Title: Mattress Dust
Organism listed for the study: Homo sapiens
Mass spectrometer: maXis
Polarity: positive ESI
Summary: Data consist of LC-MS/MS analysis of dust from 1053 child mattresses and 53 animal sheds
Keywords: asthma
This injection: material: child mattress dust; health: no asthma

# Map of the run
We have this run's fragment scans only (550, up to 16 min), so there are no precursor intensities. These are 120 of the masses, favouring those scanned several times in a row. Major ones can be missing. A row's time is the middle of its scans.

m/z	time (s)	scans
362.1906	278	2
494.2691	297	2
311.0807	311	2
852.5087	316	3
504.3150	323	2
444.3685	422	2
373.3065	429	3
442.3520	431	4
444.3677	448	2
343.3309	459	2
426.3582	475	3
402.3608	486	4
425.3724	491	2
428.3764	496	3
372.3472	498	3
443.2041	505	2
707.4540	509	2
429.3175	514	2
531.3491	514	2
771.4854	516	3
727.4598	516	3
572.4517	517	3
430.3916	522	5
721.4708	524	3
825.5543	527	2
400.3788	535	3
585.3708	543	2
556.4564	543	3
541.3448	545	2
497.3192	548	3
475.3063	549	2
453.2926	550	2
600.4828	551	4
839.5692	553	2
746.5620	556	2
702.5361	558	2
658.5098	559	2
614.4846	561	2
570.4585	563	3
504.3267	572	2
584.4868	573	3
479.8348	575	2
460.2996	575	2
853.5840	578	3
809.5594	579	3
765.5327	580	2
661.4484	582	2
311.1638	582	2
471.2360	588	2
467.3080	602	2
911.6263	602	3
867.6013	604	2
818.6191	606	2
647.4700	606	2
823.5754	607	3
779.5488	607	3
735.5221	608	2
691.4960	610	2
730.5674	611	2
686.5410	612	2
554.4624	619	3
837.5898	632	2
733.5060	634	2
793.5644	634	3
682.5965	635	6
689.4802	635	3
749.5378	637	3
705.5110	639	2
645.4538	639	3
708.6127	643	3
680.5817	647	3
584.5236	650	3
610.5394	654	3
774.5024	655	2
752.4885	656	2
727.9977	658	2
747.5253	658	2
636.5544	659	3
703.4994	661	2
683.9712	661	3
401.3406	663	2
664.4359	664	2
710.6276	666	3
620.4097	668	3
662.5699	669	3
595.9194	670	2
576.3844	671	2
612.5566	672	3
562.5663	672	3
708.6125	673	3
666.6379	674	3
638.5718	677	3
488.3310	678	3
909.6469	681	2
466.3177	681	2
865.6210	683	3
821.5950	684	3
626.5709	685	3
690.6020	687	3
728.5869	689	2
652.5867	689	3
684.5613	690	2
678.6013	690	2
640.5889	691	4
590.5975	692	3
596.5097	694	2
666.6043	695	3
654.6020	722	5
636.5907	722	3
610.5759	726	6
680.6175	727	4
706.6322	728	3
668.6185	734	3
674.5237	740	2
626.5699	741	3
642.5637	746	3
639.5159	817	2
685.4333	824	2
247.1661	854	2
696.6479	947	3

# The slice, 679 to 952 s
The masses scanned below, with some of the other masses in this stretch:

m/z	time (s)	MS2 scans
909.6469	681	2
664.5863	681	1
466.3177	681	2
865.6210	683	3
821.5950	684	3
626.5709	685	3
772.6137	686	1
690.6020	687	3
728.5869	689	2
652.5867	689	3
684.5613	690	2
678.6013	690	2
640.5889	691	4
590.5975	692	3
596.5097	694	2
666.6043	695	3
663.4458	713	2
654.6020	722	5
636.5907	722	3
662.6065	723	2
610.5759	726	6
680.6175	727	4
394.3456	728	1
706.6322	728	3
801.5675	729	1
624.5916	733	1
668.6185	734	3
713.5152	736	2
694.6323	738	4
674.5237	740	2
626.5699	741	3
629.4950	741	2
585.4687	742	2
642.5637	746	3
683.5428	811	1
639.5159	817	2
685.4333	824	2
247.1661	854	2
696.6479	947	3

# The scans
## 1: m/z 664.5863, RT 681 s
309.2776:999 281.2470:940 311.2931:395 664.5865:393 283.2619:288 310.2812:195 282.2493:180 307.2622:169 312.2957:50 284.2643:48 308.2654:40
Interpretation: Best ion formula, uncertain: C41H78NO5+.
Peak assignments:
281.2470: C18H33O2+
283.2619: C18H35O2+
307.2622: C20H35O2+
309.2776: C20H37O2+
311.2931: C20H39O2+
664.5865: C41H78NO5+ precursor

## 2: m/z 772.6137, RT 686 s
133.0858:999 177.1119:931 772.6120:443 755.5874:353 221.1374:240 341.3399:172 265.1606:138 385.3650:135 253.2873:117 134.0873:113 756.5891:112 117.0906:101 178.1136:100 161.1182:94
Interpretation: Likely formula C40H82O12 ([M+NH4]+, ion C40H86NO12+). Confidence 0.98. Class: Organooxygen compounds.
Candidates for C40H82O12 [M+NH4]+, with the chance of each:
CCCCCCCCCCCCCCCCCCOCCOCCOCCOCCOCCOCCOCCOCCOCCOCCOCCO: 0.45
something else: 0.55
Peak assignments:
117.0906: C6H13O2+
133.0858: C6H13O3+
161.1182: C8H17O3+
177.1119: C8H17O4+
221.1374: C10H21O5+
253.2873: C18H37+
265.1606: C19H21O+
341.3399: C22H45O2+
385.3650: C24H49O3+
755.5874: C40H83O12+ (loss of NH3)
772.6120: C40H86NO12+ precursor

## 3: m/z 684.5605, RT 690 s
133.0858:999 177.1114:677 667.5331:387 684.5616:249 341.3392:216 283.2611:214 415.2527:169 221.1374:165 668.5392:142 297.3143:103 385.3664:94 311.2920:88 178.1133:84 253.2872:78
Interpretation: Likely formula C36H74O10 ([M+NH4]+, ion C36H78NO10+). Confidence 0.98.
Candidates for C36H74O10 [M+NH4]+, with the chance of each:
CCCCCCCCCCCCCCCCCCOCCOCCOCCOCCOCCOCCOCCOCCOCCO: 0.50
something else: 0.50
Peak assignments:
253.2872: C18H37+
283.2611: C18H35O2+
297.3143: C20H41O+
311.2920: C20H39O2+
341.3392: C22H45O2+
415.2527: C18H39O10+
667.5331: C36H75O10+ (loss of NH3)
684.5616: C36H78NO10+ precursor

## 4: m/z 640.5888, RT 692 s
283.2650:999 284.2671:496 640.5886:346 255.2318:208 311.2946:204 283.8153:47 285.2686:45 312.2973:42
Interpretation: Best ion formula, uncertain: C39H78NO5+.
Peak assignments:
255.2318: C16H31O2+
283.2650: C18H35O2+
311.2946: C20H39O2+
640.5886: C39H78NO5+ precursor

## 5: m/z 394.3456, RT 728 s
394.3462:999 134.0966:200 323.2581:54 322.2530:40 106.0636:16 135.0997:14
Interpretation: Likely DODPA, CC(C)(C)CC(C)(C)c1ccc(Nc2ccc(C(C)(C)CC(C)(C)C)cc2)cc1 (C28H43N, [M+H]+). Confidence 0.71. Class: Benzene and substituted derivatives.
Candidates for C28H43N [M+H]+, with the chance of each:
DODPA, CC(C)(C)CC(C)(C)c1ccc(Nc2ccc(C(C)(C)CC(C)(C)C)cc2)cc1: 0.71
CCCCCC(C)(C)c1ccc(Nc2ccc(C(C)(C)CCCCC)cc2)cc1: 0.12
CCC(C)(C)C(C)(C)c1ccc(Nc2ccc(C(C)(C)C(C)(C)CC)cc2)cc1: 0.04
something else: 0.13
Peak assignments:
106.0636: C7H8N+
134.0966: C9H12N+
322.2530: C23H32N+ (loss of C5H12)
394.3462: C28H44N+ precursor

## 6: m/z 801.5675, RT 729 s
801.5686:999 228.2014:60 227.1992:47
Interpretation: Best ion formula, uncertain: C42H82NaO12+. Another ion of the same compound would help confirm this.

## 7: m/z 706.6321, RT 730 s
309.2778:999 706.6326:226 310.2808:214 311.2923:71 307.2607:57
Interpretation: Likely formula C44H84NO5 ([M]+, ion C44H84NO5+). Confidence 0.76.
Candidates for C44H84NO5 [M]+, with the chance of each:
CCCCCCCCC=CCCCCCCCC(=O)OCC[N+](C)(CCOC(=O)CCCCCCCC=CCCCCCCCC)CC(C)O: 0.09
CCCCCCCCC=CCCCCCCCC(=O)OCC[N+](C)(CCOC)CCOC(=O)CCCCCCCC=CCCCCCCCC (in silico): 0.04
CCCCCCCCC=CCCCCCCCC(=O)OCC[N+](C)(CCCO)CCOC(=O)CCCCCCCC=CCCCCCCCC (in silico): 0.04
something else: 0.83
Peak assignments:
307.2607: C20H35O2+
309.2778: C20H37O2+
311.2923: C20H39O2+
706.6326: C44H84NO5+ precursor

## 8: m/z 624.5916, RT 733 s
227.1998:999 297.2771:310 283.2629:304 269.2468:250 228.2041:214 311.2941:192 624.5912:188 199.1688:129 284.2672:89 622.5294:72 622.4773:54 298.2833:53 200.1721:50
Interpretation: Best ion formula, uncertain: C39H78NO4+. Confidence 0.64.
Peak assignments:
199.1688: C12H23O2+
227.1998: C14H27O2+
269.2468: C17H33O2+
283.2629: C18H35O2+
297.2771: C19H37O2+
311.2941: C20H39O2+
624.5912: C39H78NO4+ precursor

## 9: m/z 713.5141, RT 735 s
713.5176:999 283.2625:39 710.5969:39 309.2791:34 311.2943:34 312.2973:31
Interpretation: Likely formula C38H74O10 ([M+Na]+, ion C38H74NaO10+). Another ion of the same compound would help confirm this. Confidence 0.80.
Peak assignments:
283.2625: C18H35O2+
311.2943: C20H39O2+
713.5176: C38H74NaO10+ precursor

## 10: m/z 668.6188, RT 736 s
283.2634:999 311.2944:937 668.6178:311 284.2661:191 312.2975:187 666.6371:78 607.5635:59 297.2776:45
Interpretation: Best ion formula, uncertain: C41H82NO5+.
Peak assignments:
283.2634: C18H35O2+
297.2776: C19H37O2+
311.2944: C20H39O2+
607.5635: C39H75O4+ (loss of C2H7NO)
668.6178: C41H82NO5+ precursor

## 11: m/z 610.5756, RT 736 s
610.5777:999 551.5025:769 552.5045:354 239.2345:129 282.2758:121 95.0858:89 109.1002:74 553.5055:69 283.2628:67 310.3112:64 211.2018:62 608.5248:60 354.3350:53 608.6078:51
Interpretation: Tentatively 2,3-di(hexadecanoyloxy)propyl-trimethylazanium, CCCCCCCCCCCCCCCC(=O)OCC(C[N+](C)(C)C)OC(=O)CCCCCCCCCCCCCCC or a related isomer (C38H76NO4, [M]+). Confidence 0.59. Class: Fatty Acyls.
Peak assignments:
95.0858: C7H11+
109.1002: C8H13+
239.2345: C16H31O+
282.2758: C18H36NO+
283.2628: C18H35O2+
310.3112: C20H40NO+
354.3350: C22H44NO2+
551.5025: C35H67O4+ (loss of C3H9N)
610.5777: C38H76NO4+ precursor

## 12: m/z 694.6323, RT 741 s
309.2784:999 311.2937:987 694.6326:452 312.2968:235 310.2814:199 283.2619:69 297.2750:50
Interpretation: Best ion formula, uncertain: C43H84NO5+. Confidence 0.59.
Candidates for C43H84NO5 [M]+, with the chance of each:
CCCCCCCCC=CCCCCCCCC(=O)OCC[N+](C)(CCO)CCOC(=O)CCCCCCCCCCCCCCCCC: 0.48
something else: 0.52
Peak assignments:
283.2619: C18H35O2+
309.2784: C20H37O2+
311.2937: C20H39O2+
694.6326: C43H84NO5+ precursor

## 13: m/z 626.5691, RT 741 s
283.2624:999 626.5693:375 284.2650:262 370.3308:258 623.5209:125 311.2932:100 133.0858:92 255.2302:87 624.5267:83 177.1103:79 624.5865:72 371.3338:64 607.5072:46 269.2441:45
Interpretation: Best ion formula, uncertain: C38H76NO5+. Confidence 0.59.
Candidates for C38H75NO5 [M+H]+, with the chance of each:
CCCCCCCCCCCCCCCC(=O)OCCN(CCO)CCOC(=O)CCCCCCCCCCCCCCC: 0.48
something else: 0.52
Peak assignments:
255.2302: C16H31O2+
283.2624: C18H35O2+
311.2932: C20H39O2+
370.3308: C22H44NO3+
626.5693: C38H76NO5+ precursor

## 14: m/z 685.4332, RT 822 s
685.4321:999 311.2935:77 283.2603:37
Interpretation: Best ion formula, uncertain: C42H63NaO4P+. Another ion of the same compound would help confirm this.

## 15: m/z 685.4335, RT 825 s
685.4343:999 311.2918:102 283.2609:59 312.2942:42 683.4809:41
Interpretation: Best ion formula, uncertain: C42H63NaO4P+. Another ion of the same compound would help confirm this.

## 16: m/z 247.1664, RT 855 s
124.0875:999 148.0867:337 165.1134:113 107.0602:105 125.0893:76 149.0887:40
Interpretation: Best ion formula, uncertain: C12H19N6+. Confidence 0.74.
Peak assignments:
107.0602: C6H7N2+
124.0875: C6H10N3+
148.0867: C8H10N3+ (loss of C4H9N3)
165.1134: C8H13N4+ (loss of C4H6N2)

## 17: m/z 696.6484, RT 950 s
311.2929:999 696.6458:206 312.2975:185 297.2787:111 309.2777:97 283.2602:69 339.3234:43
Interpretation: Best ion formula, uncertain: C43H86NO5+. Confidence 0.61.
Candidates for C43H86NO5 [M]+, with the chance of each:
2-hydroxyethyl-methyl-bis(2-octadecanoyloxyethyl)azanium, CCCCCCCCCCCCCCCCCC(=O)OCC[N+](C)(CCO)CCOC(=O)CCCCCCCCCCCCCCCCC: 0.47
something else: 0.53
Peak assignments:
283.2602: C18H35O2+
297.2787: C19H37O2+
309.2777: C20H37O2+
311.2929: C20H39O2+
339.3234: C22H43O2+
696.6458: C43H86NO5+ precursor

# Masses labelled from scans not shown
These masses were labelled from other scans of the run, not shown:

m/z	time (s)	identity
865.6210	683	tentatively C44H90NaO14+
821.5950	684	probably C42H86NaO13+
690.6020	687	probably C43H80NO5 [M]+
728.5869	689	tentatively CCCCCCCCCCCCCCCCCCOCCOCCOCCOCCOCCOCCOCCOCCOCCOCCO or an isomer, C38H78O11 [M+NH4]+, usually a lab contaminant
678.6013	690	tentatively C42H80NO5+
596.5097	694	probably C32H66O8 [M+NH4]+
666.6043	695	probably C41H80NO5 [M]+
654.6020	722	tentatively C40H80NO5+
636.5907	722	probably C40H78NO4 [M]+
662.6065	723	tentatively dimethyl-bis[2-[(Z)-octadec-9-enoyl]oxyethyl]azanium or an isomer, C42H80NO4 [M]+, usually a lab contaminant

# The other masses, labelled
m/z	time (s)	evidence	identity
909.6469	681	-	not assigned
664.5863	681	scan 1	tentatively C41H78NO5+
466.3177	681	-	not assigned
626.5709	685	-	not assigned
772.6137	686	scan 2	probably C40H82O12 [M+NH4]+
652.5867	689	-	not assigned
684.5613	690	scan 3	probably C36H74O10 [M+NH4]+
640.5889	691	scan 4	tentatively C39H78NO5+
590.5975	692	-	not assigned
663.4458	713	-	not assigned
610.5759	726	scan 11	tentatively 2,3-di(hexadecanoyloxy)propyl-trimethylazanium or an isomer, C38H76NO4 [M]+
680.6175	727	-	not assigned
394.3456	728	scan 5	likely DODPA, C28H43N [M+H]+, usually a lab contaminant
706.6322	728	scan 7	probably C44H84NO5 [M]+
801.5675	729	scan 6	tentatively C42H82NaO12+
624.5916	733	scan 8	tentatively C39H78NO4+
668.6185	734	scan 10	tentatively C41H82NO5+
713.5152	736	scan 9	probably C38H74O10 [M+Na]+
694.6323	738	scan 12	tentatively C43H84NO5+
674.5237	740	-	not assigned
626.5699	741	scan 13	tentatively C38H76NO5+
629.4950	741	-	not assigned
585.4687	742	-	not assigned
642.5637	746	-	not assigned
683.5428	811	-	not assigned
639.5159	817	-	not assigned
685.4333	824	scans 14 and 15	tentatively C42H63NaO4P+
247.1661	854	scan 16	tentatively C12H19N6+
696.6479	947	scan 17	tentatively C43H86NO5+